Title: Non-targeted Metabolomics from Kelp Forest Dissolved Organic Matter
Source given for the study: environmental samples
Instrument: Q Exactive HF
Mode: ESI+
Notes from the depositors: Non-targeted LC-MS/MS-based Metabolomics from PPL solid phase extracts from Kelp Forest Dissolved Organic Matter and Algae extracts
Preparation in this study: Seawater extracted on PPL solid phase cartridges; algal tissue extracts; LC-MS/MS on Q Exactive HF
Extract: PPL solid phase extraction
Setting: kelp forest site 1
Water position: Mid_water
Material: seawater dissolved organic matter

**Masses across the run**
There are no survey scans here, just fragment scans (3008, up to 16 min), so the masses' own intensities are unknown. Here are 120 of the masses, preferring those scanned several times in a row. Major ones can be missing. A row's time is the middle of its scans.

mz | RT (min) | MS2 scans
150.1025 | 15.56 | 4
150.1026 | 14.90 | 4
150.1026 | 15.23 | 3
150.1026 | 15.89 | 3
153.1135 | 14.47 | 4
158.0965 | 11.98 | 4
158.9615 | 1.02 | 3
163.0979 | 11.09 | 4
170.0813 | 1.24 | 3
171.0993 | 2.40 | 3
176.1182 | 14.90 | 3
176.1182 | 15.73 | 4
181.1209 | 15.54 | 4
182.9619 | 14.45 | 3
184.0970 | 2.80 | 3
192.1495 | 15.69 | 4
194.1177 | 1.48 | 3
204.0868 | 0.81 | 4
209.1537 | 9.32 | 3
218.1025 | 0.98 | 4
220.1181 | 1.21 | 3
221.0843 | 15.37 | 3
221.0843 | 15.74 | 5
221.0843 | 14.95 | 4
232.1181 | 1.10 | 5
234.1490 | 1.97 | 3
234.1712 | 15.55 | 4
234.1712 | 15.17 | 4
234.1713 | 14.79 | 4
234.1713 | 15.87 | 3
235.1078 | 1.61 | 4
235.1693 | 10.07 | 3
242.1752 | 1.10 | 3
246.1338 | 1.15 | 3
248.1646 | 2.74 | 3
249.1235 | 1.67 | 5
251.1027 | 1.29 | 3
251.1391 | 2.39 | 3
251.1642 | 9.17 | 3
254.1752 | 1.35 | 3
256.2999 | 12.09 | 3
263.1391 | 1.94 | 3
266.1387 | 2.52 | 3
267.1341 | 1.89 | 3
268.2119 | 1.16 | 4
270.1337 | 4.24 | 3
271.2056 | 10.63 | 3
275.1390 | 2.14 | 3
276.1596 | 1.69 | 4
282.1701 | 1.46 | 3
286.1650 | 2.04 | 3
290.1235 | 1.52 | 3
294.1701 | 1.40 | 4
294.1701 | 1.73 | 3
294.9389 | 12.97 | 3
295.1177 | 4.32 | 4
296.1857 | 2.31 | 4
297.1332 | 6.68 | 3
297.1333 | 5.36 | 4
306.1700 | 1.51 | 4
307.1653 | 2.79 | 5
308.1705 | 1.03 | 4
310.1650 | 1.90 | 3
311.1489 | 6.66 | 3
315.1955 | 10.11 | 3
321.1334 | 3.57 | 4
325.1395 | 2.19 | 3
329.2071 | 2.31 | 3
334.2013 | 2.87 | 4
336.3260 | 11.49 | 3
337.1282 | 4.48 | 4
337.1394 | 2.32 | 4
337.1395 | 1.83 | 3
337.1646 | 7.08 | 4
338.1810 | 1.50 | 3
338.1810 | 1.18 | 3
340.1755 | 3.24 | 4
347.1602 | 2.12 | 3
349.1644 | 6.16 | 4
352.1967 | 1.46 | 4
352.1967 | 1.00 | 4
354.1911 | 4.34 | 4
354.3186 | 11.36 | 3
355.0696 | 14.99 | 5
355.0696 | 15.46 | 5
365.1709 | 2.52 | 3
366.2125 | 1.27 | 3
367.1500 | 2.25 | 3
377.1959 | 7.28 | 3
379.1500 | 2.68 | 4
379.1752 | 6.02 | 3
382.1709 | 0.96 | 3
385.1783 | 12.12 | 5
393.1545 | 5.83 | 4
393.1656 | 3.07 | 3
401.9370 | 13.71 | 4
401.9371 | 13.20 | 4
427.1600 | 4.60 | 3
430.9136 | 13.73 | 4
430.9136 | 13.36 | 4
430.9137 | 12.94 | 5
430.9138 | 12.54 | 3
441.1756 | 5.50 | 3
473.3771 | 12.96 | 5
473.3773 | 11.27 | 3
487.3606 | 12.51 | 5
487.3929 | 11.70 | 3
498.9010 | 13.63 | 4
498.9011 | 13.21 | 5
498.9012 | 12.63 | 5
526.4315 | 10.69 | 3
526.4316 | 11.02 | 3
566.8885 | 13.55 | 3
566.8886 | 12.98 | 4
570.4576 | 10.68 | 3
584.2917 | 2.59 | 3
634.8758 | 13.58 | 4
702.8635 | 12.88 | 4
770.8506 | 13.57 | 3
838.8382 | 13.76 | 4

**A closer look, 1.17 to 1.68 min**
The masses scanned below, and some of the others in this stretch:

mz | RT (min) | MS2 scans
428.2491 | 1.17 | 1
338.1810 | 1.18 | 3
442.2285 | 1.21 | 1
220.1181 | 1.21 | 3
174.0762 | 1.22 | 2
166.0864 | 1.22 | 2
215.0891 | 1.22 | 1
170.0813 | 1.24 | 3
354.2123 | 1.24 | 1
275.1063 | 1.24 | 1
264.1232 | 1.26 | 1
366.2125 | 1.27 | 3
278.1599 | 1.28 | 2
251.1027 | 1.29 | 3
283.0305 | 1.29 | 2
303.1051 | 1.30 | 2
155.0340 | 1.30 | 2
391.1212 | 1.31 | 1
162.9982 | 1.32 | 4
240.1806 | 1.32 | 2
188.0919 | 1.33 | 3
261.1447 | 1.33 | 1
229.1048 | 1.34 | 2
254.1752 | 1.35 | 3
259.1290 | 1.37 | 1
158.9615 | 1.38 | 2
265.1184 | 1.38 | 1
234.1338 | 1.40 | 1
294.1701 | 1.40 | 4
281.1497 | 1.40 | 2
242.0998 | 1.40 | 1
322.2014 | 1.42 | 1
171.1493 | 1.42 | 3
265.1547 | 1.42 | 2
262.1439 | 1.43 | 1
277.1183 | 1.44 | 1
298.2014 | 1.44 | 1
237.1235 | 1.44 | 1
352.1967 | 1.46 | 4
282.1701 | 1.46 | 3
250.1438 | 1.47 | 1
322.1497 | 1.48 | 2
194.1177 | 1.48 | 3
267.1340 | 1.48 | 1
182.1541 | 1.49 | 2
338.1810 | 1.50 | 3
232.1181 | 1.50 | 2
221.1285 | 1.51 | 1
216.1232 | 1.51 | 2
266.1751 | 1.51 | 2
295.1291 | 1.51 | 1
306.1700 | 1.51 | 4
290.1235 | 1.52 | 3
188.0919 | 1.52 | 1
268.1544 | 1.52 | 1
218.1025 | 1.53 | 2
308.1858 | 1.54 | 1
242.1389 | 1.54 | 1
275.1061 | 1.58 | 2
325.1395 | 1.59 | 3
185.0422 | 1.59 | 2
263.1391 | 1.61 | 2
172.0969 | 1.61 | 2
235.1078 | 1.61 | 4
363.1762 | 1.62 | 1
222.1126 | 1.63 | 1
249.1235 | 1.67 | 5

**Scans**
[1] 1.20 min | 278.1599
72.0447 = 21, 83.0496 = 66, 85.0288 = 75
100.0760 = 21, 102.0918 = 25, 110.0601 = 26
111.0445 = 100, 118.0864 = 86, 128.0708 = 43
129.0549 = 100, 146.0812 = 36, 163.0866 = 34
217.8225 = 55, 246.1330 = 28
Best ion formula, uncertain: C12H24NO6+. (p = 0.76).
Fragment ions:
  72.0447 C3H6NO+
  83.0496 C5H7O+
  85.0288 C4H5O2+
  100.0760 C5H10NO+
  102.0918 C5H12NO+
  110.0601 C6H8NO+
  111.0445 C6H7O2+
  118.0864 C5H12NO2+
  128.0708 C6H10NO2+
  129.0549 C6H9O3+
  146.0812 C6H12NO3+

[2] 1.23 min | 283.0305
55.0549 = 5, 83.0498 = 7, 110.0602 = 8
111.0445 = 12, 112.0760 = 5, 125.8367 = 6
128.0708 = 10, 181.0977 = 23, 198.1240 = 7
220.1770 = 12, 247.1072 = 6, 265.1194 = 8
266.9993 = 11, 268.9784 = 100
Reads as inorganic or metal-containing ion. This scan alone may not settle the call. (p = 0.78)

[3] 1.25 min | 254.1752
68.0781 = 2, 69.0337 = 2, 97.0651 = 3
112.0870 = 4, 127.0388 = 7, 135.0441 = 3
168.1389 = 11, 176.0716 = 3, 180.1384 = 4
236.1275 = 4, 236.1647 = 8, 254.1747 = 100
Best ion formula, uncertain: C14H24NO3+. (p = 0.89).
Fragment ions:
  69.0337 C4H5O+
  97.0651 C6H9O+
  127.0388 C6H7O3+
  135.0441 C8H7O2+
  168.1389 C10H18NO+ (C4H6O2 lost)
  180.1384 C11H18NO+ (C3H6O2 lost)
  236.1647 C14H22NO2+ (H2O lost)
  254.1747 C14H24NO3+ precursor

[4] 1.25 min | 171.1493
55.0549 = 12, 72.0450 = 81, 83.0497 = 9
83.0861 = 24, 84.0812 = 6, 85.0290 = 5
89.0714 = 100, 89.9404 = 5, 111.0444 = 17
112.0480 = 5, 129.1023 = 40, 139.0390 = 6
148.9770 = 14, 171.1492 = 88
Tentatively 3-Cyclohexyl-1,1-dimethylurea, CN(C)C(=O)NC1CCCCC1 (C9H18N2O, [M+H]+). (p = 0.62).
Fragment ions:
  55.0549 C4H7+
  72.0450 C3H6NO+ (C6H13N lost)
  83.0497 C5H7O+ (C4H12N2 lost)
  83.0861 C6H11+ (C3H8N2O lost)
  84.0812 C5H10N+ (C4H9NO lost)
  89.0714 C3H9N2O+ (C6H10 lost)
  129.1023 C6H13N2O+ (C3H6 lost)
  171.1492 C9H19N2O+ precursor
Ranked candidates for C9H18N2O [M+H]+:
  3-Cyclohexyl-1,1-dimethylurea, CN(C)C(=O)NC1CCCCC1, p=0.62
  something else, p=0.38

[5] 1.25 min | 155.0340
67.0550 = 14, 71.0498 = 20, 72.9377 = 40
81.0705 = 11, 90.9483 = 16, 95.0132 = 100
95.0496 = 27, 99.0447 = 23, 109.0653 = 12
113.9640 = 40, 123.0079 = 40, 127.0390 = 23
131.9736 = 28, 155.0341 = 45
Ion C7H7O4+, likely [M+H]+ of C7H6O4; structure open. (p = 0.71).
Fragment ions:
  67.0550 C5H7+ (C2O4 lost)
  71.0498 C4H7O+ (C3O3 lost)
  95.0132 C5H3O2+ (C2H4O2 lost)
  99.0447 C5H7O2+ (C2O2 lost)
  127.0390 C6H7O3+ (CO lost)
  155.0341 C7H7O4+ precursor

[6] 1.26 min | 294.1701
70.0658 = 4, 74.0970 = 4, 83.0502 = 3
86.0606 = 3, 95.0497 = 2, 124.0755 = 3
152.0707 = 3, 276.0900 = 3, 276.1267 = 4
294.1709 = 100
Best ion formula, uncertain: C16H24NO4+. (p = 0.78).
Fragment ions:
  70.0658 C4H8N+
  74.0970 C4H12N+
  83.0502 C5H7O+
  86.0606 C4H8NO+
  95.0497 C6H7O+
  124.0755 C7H10NO+
  152.0707 C8H10NO2+
  294.1709 C16H24NO4+ precursor

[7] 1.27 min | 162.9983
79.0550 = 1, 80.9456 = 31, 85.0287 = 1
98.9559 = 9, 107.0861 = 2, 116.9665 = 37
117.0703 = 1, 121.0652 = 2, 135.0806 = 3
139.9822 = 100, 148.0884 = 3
Reads as inorganic or metal-containing ion. (p = 0.80)

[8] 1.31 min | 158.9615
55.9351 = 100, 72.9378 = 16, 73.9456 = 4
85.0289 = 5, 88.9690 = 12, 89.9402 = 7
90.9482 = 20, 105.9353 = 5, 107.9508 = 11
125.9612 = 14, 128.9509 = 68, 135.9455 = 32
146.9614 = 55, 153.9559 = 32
Reads as salt cluster ion. (p = 0.80)

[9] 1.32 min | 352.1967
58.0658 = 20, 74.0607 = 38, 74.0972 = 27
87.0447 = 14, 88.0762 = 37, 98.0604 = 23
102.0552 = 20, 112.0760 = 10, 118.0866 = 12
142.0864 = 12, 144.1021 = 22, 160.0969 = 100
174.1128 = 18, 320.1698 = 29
Ion C15H30NO8+, likely [M+H]+ of C15H29NO8; structure open. (p = 0.95). Likely class: Organooxygen compounds.
Fragment ions:
  58.0658 C3H8N+
  74.0607 C3H8NO+
  74.0972 C4H12N+
  87.0447 C4H7O2+
  88.0762 C4H10NO+
  98.0604 C5H8NO+
  102.0552 C4H8NO2+
  112.0760 C6H10NO+
  118.0866 C5H12NO2+
  142.0864 C7H12NO2+
  144.1021 C7H14NO2+
  160.0969 C7H14NO3+
  174.1128 C8H16NO3+

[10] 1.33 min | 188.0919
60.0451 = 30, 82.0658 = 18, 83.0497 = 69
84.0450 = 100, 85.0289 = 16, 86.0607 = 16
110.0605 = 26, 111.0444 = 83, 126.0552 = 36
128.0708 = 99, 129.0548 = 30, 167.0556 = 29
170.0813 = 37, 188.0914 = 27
Ion formula C8H14NO4+; adduct and structure open. (p = 1.00). Likely class: Organooxygen compounds.
Fragment ions:
  60.0451 C2H6NO+
  82.0658 C5H8N+
  83.0497 C5H7O+
  84.0450 C4H6NO+
  85.0289 C4H5O2+
  86.0607 C4H8NO+
  110.0605 C6H8NO+ (C2H6O3 lost)
  111.0444 C6H7O2+ (C2H7NO2 lost)
  126.0552 C6H8NO2+ (C2H6O2 lost)
  128.0708 C6H10NO2+ (C2H4O2 lost)
  129.0548 C6H9O3+ (C2H5NO lost)
  170.0813 C8H12NO3+ (H2O lost)
  188.0914 C8H14NO4+ precursor

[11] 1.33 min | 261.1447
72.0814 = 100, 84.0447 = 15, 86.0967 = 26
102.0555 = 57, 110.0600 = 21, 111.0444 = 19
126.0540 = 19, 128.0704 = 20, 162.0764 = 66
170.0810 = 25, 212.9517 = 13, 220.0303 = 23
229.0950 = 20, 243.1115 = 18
Ion C11H21N2O5+, likely [M+H]+ of C11H20N2O5; structure open. (p = 0.93). Likely class: Carboxylic acids and derivatives.
Fragment ions:
  72.0814 C4H10N+
  84.0447 C4H6NO+
  86.0967 C5H12N+
  102.0555 C4H8NO2+
  110.0600 C6H8NO+
  111.0444 C6H7O2+
  128.0704 C6H10NO2+
  162.0764 C6H12NO4+ (C5H9NO lost)
  170.0810 C8H12NO3+ (C3H9NO2 lost)
  229.0950 C10H15NO5+•
  243.1115 C11H17NO5+•

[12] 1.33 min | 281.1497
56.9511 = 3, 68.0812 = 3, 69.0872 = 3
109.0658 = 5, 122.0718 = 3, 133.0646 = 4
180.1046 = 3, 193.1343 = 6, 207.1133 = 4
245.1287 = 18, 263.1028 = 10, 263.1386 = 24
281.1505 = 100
Ion formula C14H21N2O4+; adduct and structure open. (p = 0.99).
Fragment ions:
  109.0658 C7H9O+
  133.0646 C9H9O+
  193.1343 C11H17N2O+ (C3H4O3 lost)
  207.1133 C11H15N2O2+ (C3H6O2 lost)
  245.1287 C14H17N2O2+ (2 H2O lost)
  263.1386 C14H19N2O3+ (H2O lost)
  281.1505 C14H21N2O4+ precursor
Ranked candidates for C14H20N2O4 [M+H]+:
  NCCCC(NC(Cc1ccccc1)C(=O)O)C(=O)O, p=0.15
  2,5-bis(propylamino)terephthalic acid, CCCNc1cc(C(=O)O)c(NCCC)cc1C(=O)O, p=0.09
  something else, p=0.76

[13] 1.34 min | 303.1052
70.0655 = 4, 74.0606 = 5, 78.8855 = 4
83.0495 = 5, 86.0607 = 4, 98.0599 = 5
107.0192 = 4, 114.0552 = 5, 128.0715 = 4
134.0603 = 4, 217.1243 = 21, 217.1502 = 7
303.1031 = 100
Low-mass fragments fit 114.0552 C5H8NO2+, 98.0599 C5H8NO+, 86.0607 C4H8NO+, 83.0495 C5H7O+, 74.0606 C3H8NO+, 70.0655 C4H8N+. Possible markers: 70.0655 (proline immonium).

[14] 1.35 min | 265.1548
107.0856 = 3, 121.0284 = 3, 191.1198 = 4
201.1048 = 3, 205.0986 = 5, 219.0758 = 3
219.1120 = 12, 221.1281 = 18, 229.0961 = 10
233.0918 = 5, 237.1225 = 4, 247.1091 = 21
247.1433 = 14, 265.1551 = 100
Ion formula C14H21N2O3+; adduct and structure open. This scan alone may not settle the call.

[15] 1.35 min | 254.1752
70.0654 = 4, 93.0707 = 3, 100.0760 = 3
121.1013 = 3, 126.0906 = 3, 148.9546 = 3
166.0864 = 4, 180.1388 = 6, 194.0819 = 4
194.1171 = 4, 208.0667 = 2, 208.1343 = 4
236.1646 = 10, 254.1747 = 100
Ion formula C14H24NO3+; adduct and structure open. (p = 0.95).
Fragment ions:
  70.0654 C4H8N+
  93.0707 C7H9+
  100.0760 C5H10NO+
  121.1013 C9H13+
  126.0906 C7H12NO+
  166.0864 C9H12NO2+ (C5H12O lost)
  180.1388 C11H18NO+ (C3H6O2 lost)
  194.1171 C11H16NO2+ (C3H8O lost)
  208.1343 C12H18NO2+ (C2H6O lost)
  236.1646 C14H22NO2+ (H2O lost)
  254.1747 C14H24NO3+ precursor

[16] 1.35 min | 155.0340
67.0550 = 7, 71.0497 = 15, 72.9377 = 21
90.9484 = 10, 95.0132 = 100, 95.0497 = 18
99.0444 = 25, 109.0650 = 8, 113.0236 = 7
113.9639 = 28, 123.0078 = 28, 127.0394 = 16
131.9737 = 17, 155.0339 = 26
Ion C7H7O4+, likely [M+H]+ of C7H6O4; structure open. (p = 0.71).
Fragment ions:
  67.0550 C5H7+ (C2O4 lost)
  71.0497 C4H7O+ (C3O3 lost)
  95.0132 C5H3O2+ (C2H4O2 lost)
  99.0444 C5H7O2+ (C2O2 lost)
  113.0236 C5H5O3+ (C2H2O lost)
  127.0394 C6H7O3+ (CO lost)
  155.0339 C7H7O4+ precursor

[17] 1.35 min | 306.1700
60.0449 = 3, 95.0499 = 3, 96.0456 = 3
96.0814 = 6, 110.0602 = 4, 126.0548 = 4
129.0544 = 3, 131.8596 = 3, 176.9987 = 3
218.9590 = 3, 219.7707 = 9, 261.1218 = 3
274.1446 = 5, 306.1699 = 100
Best ion formula, uncertain: C17H24NO4+. This scan alone may not settle the call. (p = 0.86).
Fragment ions:
  60.0449 C2H6NO+
  95.0499 C6H7O+
  96.0814 C6H10N+
  110.0602 C6H8NO+
  126.0548 C6H8NO2+
  129.0544 C6H9O3+
  274.1446 C16H20NO3+ (CH4O lost)
  306.1699 C17H24NO4+ precursor
Ranked candidates for C17H23NO4 [M+H]+:
  CCOC(=O)C=C1NC(C)(C)Cc2cc(OC)c(OC)cc21, p=0.05
  CC(=O)OC1CC2CC(O)C(C(O)c3ccccc3)C1N2C, p=0.04
  CN1C2COCC1CC(O)(c1ccccc1C1OCCO1)C2, p=0.04
  something else, p=0.87

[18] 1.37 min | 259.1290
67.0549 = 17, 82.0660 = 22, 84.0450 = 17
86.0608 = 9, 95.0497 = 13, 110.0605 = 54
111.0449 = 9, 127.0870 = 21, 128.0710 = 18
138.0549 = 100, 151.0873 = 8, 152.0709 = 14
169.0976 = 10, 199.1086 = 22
Ion C11H19N2O5+, likely [M+H]+ of C11H18N2O5; structure open. (p = 0.76).
Fragment ions:
  67.0549 C5H7+
  82.0660 C5H8N+
  84.0450 C4H6NO+
  86.0608 C4H8NO+
  95.0497 C6H7O+
  110.0605 C6H8NO+
  111.0449 C6H7O2+
  127.0870 C6H11N2O+
  128.0710 C6H10NO2+
  138.0549 C7H8NO2+
  151.0873 C8H11N2O+
  152.0709 C8H10NO2+
  169.0976 C8H13N2O2+ (C3H6O3 lost)
  199.1086 C9H15N2O3+ (C2H4O2 lost)

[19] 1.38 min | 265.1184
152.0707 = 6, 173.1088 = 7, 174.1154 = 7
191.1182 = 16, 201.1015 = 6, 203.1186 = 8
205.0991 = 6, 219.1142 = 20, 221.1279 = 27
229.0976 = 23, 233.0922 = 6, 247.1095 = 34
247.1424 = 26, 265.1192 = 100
Ion formula C13H17N2O4+; adduct and structure open. (p = 0.95).
Fragment ions:
  152.0707 C8H10NO2+
  174.1154 C11H14N2+•
  191.1182 C11H15N2O+ (C2H2O3 lost)
  203.1186 C12H15N2O+ (CH2O3 lost)
  219.1142 C12H15N2O2+ (CH2O2 lost)
  221.1279 C12H17N2O2+ (CO2 lost)
  229.0976 C13H13N2O2+ (2 H2O lost)
  233.0922 C12H13N2O3+ (CH4O lost)
  265.1192 C13H17N2O4+ precursor

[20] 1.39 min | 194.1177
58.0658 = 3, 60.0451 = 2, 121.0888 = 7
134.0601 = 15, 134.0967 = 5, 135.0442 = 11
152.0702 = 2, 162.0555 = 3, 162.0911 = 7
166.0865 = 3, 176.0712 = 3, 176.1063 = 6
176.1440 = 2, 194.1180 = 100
Ion formula C11H16NO2+; adduct and structure open. (p = 0.94).
Fragment ions:
  58.0658 C3H8N+
  60.0451 C2H6NO+
  121.0888 C8H11N+•
  134.0601 C8H8NO+ (C3H8O lost)
  134.0967 C9H12N+ (C2H4O2 lost)
  135.0442 C8H7O2+ (C3H9N lost)
  152.0702 C8H10NO2+ (C3H6 lost)
  162.0911 C10H12NO+ (CH4O lost)
  166.0865 C9H12NO2+ (C2H4 lost)
  176.1063 C11H14NO+ (H2O lost)
  194.1180 C11H16NO2+ precursor

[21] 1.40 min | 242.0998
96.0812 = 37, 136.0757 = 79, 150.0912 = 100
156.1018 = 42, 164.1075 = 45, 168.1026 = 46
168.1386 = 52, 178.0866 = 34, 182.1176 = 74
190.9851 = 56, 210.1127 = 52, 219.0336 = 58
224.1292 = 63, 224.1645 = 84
Ion formula C9H17NNaO5+; adduct and structure open. Another ion of the same compound would help confirm this.

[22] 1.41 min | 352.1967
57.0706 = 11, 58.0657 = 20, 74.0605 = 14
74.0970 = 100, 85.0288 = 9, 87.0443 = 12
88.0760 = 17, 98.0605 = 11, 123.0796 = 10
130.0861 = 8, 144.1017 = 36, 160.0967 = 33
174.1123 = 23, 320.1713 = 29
Ion C15H30NO8+, likely [M+H]+ of C15H29NO8; structure open. (p = 0.96). Likely class: Organooxygen compounds.
Fragment ions:
  57.0706 C4H9+
  58.0657 C3H8N+
  74.0605 C3H8NO+
  74.0970 C4H12N+
  85.0288 C4H5O2+
  87.0443 C4H7O2+
  88.0760 C4H10NO+
  98.0605 C5H8NO+
  130.0861 C6H12NO2+
  144.1017 C7H14NO2+
  160.0967 C7H14NO3+
  174.1123 C8H16NO3+
  320.1713 C14H26NO7+ (CH4O lost)

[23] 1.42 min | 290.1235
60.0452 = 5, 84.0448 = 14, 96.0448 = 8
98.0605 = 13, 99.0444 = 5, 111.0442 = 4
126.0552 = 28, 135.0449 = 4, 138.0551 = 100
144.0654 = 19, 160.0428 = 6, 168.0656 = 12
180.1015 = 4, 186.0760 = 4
Ion formula C12H20NO7+; adduct and structure open. (p = 1.00). Likely class: Organooxygen compounds.
Fragment ions:
  60.0452 C2H6NO+
  84.0448 C4H6NO+
  96.0448 C5H6NO+
  98.0605 C5H8NO+
  99.0444 C5H7O2+
  111.0442 C6H7O2+
  126.0552 C6H8NO2+
  135.0449 C8H7O2+
  138.0551 C7H8NO2+
  144.0654 C6H10NO3+
  168.0656 C8H10NO3+
  180.1015 C10H14NO2+
  186.0760 C8H12NO4+
Ranked candidates for C12H19NO7 [M+H]+:
  C=C(C)C(=O)OC1OC(CO)C(O)C(O)C1NC(C)=O, p=0.13
  CC(=O)N(C(=O)C1CC1)C1C(O)OC(CO)C(O)C1O (in silico), p=0.04
  C=C(C)C(=O)OCC1OC(O)C(NC(C)=O)C(O)C1O, p=0.03
  something else, p=0.80

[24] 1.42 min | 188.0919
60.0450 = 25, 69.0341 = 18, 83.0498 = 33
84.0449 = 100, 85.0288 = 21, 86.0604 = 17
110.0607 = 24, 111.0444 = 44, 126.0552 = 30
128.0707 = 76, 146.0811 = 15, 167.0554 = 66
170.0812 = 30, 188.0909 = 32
Ion formula C8H14NO4+; adduct and structure open. (p = 1.00). Likely class: Organooxygen compounds.
Fragment ions:
  60.0450 C2H6NO+
  69.0341 C4H5O+
  83.0498 C5H7O+
  84.0449 C4H6NO+
  85.0288 C4H5O2+
  86.0604 C4H8NO+
  110.0607 C6H8NO+ (C2H6O3 lost)
  111.0444 C6H7O2+ (C2H7NO2 lost)
  126.0552 C6H8NO2+ (C2H6O2 lost)
  128.0707 C6H10NO2+ (C2H4O2 lost)
  146.0811 C6H12NO3+ (C2H2O lost)
  170.0812 C8H12NO3+ (H2O lost)
  188.0909 C8H14NO4+ precursor

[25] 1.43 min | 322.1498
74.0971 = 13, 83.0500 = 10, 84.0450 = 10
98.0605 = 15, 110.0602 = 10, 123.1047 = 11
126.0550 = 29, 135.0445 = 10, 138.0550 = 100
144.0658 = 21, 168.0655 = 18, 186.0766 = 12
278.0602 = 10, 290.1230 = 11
Ion C13H24NO8+, likely [M+H]+ of C13H23NO8; structure open. (p = 0.92). Likely class: Organooxygen compounds.
Fragment ions:
  74.0971 C4H12N+
  83.0500 C5H7O+
  84.0450 C4H6NO+
  98.0605 C5H8NO+
  110.0602 C6H8NO+
  126.0550 C6H8NO2+
  135.0445 C8H7O2+
  138.0550 C7H8NO2+
  144.0658 C6H10NO3+
  168.0655 C8H10NO3+
  186.0766 C8H12NO4+
  290.1230 C12H20NO7+ (CH4O lost)

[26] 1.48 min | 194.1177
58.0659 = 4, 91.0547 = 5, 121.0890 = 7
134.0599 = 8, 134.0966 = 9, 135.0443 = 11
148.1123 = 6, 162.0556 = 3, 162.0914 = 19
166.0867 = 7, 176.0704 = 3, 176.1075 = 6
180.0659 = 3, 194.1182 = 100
Ion formula C11H16NO2+; adduct and structure open. (p = 0.99).
Fragment ions:
  58.0659 C3H8N+
  91.0547 C7H7+
  121.0890 C8H11N+•
  134.0599 C8H8NO+ (C3H8O lost)
  134.0966 C9H12N+ (C2H4O2 lost)
  135.0443 C8H7O2+ (C3H9N lost)
  148.1123 C10H14N+ (CH2O2 lost)
  162.0914 C10H12NO+ (CH4O lost)
  166.0867 C9H12NO2+ (C2H4 lost)
  176.1075 C11H14NO+ (H2O lost)
  194.1182 C11H16NO2+ precursor

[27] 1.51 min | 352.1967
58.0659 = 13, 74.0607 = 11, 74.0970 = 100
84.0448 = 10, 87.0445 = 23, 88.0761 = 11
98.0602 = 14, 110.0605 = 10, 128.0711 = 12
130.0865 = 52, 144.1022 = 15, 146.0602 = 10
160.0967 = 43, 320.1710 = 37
Ion C15H30NO8+, likely [M+H]+ of C15H29NO8; structure open. (p = 0.93). Likely class: Organooxygen compounds.
Fragment ions:
  58.0659 C3H8N+
  74.0607 C3H8NO+
  74.0970 C4H12N+
  84.0448 C4H6NO+
  87.0445 C4H7O2+
  88.0761 C4H10NO+
  98.0602 C5H8NO+
  110.0605 C6H8NO+
  128.0711 C6H10NO2+
  130.0865 C6H12NO2+
  144.1022 C7H14NO2+
  146.0602 C9H8NO+
  160.0967 C7H14NO3+
  320.1710 C14H26NO7+ (CH4O lost)

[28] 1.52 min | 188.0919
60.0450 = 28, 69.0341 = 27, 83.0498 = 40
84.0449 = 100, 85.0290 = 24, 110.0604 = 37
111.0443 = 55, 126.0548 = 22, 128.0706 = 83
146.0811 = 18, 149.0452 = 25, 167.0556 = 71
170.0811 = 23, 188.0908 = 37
Ion formula C8H14NO4+; adduct and structure open. (p = 1.00). Likely class: Organooxygen compounds.
Fragment ions:
  60.0450 C2H6NO+
  69.0341 C4H5O+
  83.0498 C5H7O+
  84.0449 C4H6NO+
  85.0290 C4H5O2+
  110.0604 C6H8NO+ (C2H6O3 lost)
  111.0443 C6H7O2+ (C2H7NO2 lost)
  126.0548 C6H8NO2+ (C2H6O2 lost)
  128.0706 C6H10NO2+ (C2H4O2 lost)
  146.0811 C6H12NO3+ (C2H2O lost)
  170.0811 C8H12NO3+ (H2O lost)
  188.0908 C8H14NO4+ precursor

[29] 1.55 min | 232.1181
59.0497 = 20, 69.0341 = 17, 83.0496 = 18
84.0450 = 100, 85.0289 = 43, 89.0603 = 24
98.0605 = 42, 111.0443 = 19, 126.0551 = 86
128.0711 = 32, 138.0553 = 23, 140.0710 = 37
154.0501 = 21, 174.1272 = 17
Ion formula C10H18NO5+; adduct and structure open. (p = 0.99).
Fragment ions:
  59.0497 C3H7O+
  69.0341 C4H5O+
  83.0496 C5H7O+
  84.0450 C4H6NO+
  85.0289 C4H5O2+
  89.0603 C4H9O2+
  98.0605 C5H8NO+
  111.0443 C6H7O2+
  126.0551 C6H8NO2+
  128.0711 C6H10NO2+
  138.0553 C7H8NO2+
  140.0710 C7H10NO2+ (C3H8O3 lost)
  154.0501 C7H8NO3+

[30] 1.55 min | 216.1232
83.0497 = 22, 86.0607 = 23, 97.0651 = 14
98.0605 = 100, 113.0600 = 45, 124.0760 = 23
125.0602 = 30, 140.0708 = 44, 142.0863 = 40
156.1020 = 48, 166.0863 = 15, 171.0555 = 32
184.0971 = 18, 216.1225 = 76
Ion formula C10H18NO4+; adduct and structure open. (p = 1.00).
Fragment ions:
  83.0497 C5H7O+
  86.0607 C4H8NO+
  97.0651 C6H9O+
  98.0605 C5H8NO+
  113.0600 C6H9O2+
  124.0760 C7H10NO+ (C3H8O3 lost)
  125.0602 C7H9O2+ (C3H9NO2 lost)
  140.0708 C7H10NO2+ (C3H8O2 lost)
  142.0863 C7H12NO2+ (C3H6O2 lost)
  156.1020 C8H14NO2+ (C2H4O2 lost)
  166.0863 C9H12NO2+
  184.0971 C9H14NO3+ (CH4O lost)
  216.1225 C10H18NO4+ precursor

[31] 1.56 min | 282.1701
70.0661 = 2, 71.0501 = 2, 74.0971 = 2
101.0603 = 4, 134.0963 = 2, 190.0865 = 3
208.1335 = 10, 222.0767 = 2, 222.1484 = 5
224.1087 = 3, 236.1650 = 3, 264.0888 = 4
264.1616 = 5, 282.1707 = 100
Ion formula C15H24NO4+; adduct and structure open. (p = 0.97).
Fragment ions:
  70.0661 C4H8N+
  71.0501 C4H7O+
  74.0971 C4H12N+
  101.0603 C5H9O2+
  134.0963 C9H12N+
  208.1335 C12H18NO2+ (C3H6O2 lost)
  222.1484 C13H20NO2+ (C2H4O2 lost)
  236.1650 C14H22NO2+ (CH2O2 lost)
  282.1707 C15H24NO4+ precursor
Ranked candidates for C15H23NO4 [M+H]+:
  CC1CCC2CC(=O)N(C)C3OC4(C)CCC1C23OO4, p=0.11
  11-azaartemisinin, CC1CCC2C(C)C(O)=NC3OC4(C)CCC1C32OO4, p=0.08
  something else, p=0.81

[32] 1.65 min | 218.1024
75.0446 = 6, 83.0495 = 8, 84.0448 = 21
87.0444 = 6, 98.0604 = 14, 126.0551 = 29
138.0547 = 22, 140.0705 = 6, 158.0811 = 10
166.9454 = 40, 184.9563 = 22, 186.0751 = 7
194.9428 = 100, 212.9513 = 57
Ion formula C9H16NO5+; adduct and structure open.

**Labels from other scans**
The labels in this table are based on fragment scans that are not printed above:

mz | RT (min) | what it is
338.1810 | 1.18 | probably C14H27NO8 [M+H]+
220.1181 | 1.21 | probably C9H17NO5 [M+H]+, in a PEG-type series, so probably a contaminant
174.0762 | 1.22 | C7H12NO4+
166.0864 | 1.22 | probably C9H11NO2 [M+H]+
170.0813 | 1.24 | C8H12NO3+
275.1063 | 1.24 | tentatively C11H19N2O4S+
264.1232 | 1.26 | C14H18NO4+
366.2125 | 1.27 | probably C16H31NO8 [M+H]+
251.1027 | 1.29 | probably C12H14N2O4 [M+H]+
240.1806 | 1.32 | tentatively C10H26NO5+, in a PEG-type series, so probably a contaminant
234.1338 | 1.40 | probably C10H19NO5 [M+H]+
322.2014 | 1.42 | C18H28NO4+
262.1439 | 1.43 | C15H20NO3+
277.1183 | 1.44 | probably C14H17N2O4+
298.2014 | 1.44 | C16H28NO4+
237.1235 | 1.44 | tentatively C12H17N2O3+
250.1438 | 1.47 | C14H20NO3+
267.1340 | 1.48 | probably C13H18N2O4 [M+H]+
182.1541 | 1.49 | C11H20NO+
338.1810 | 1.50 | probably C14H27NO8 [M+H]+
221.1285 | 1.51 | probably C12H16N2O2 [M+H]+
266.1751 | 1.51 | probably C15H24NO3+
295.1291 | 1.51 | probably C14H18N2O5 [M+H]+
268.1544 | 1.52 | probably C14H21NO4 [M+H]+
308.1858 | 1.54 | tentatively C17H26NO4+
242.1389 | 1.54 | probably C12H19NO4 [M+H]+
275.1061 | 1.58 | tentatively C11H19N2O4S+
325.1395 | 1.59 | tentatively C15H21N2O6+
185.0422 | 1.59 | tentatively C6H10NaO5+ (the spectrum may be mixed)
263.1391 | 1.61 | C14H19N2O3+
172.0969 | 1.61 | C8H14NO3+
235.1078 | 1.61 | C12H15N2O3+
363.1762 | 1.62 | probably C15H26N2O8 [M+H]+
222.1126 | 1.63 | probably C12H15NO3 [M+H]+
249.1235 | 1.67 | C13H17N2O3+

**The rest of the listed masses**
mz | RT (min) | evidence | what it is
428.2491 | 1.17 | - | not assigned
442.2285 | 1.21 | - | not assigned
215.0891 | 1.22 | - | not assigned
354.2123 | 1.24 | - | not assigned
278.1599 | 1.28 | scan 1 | tentatively C12H24NO6+
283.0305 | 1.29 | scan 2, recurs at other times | probably an inorganic or metal-containing ion (perhaps background, or a peak's tail)
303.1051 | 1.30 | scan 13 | not assigned
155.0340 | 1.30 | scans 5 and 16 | probably C7H6O4 [M+H]+
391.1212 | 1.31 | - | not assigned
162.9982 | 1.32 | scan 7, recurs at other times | probably an inorganic or metal-containing ion (perhaps background, or a peak's tail)
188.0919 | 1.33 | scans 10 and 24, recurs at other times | C8H14NO4+ (perhaps background, or a peak's tail)
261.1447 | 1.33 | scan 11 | probably C11H20N2O5 [M+H]+
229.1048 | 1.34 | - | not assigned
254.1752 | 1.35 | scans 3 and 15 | tentatively C14H24NO3+
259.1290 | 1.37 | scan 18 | probably C11H18N2O5 [M+H]+
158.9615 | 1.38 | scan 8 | probably a salt cluster ion
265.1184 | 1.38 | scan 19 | C13H17N2O4+
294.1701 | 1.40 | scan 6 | tentatively C16H24NO4+
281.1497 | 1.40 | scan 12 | C14H21N2O4+
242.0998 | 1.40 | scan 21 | probably C9H17NNaO5+
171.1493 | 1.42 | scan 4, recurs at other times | tentatively 3-Cyclohexyl-1,1-dimethylurea, C9H18N2O [M+H]+ (perhaps background, or a peak's tail)
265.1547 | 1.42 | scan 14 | probably C14H21N2O3+
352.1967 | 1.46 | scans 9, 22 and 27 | probably C15H29NO8 [M+H]+, in a PEG-type series, so probably a contaminant
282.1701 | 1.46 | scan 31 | C15H24NO4+
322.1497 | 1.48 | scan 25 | probably C13H23NO8 [M+H]+
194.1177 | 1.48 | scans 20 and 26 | C11H16NO2+
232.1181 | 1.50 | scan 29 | C10H18NO5+
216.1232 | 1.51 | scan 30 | C10H18NO4+
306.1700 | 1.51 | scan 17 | tentatively C17H24NO4+
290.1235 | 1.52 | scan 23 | C12H20NO7+
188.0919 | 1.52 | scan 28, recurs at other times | C8H14NO4+ (perhaps background, or a peak's tail)
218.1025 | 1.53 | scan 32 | probably C9H16NO5+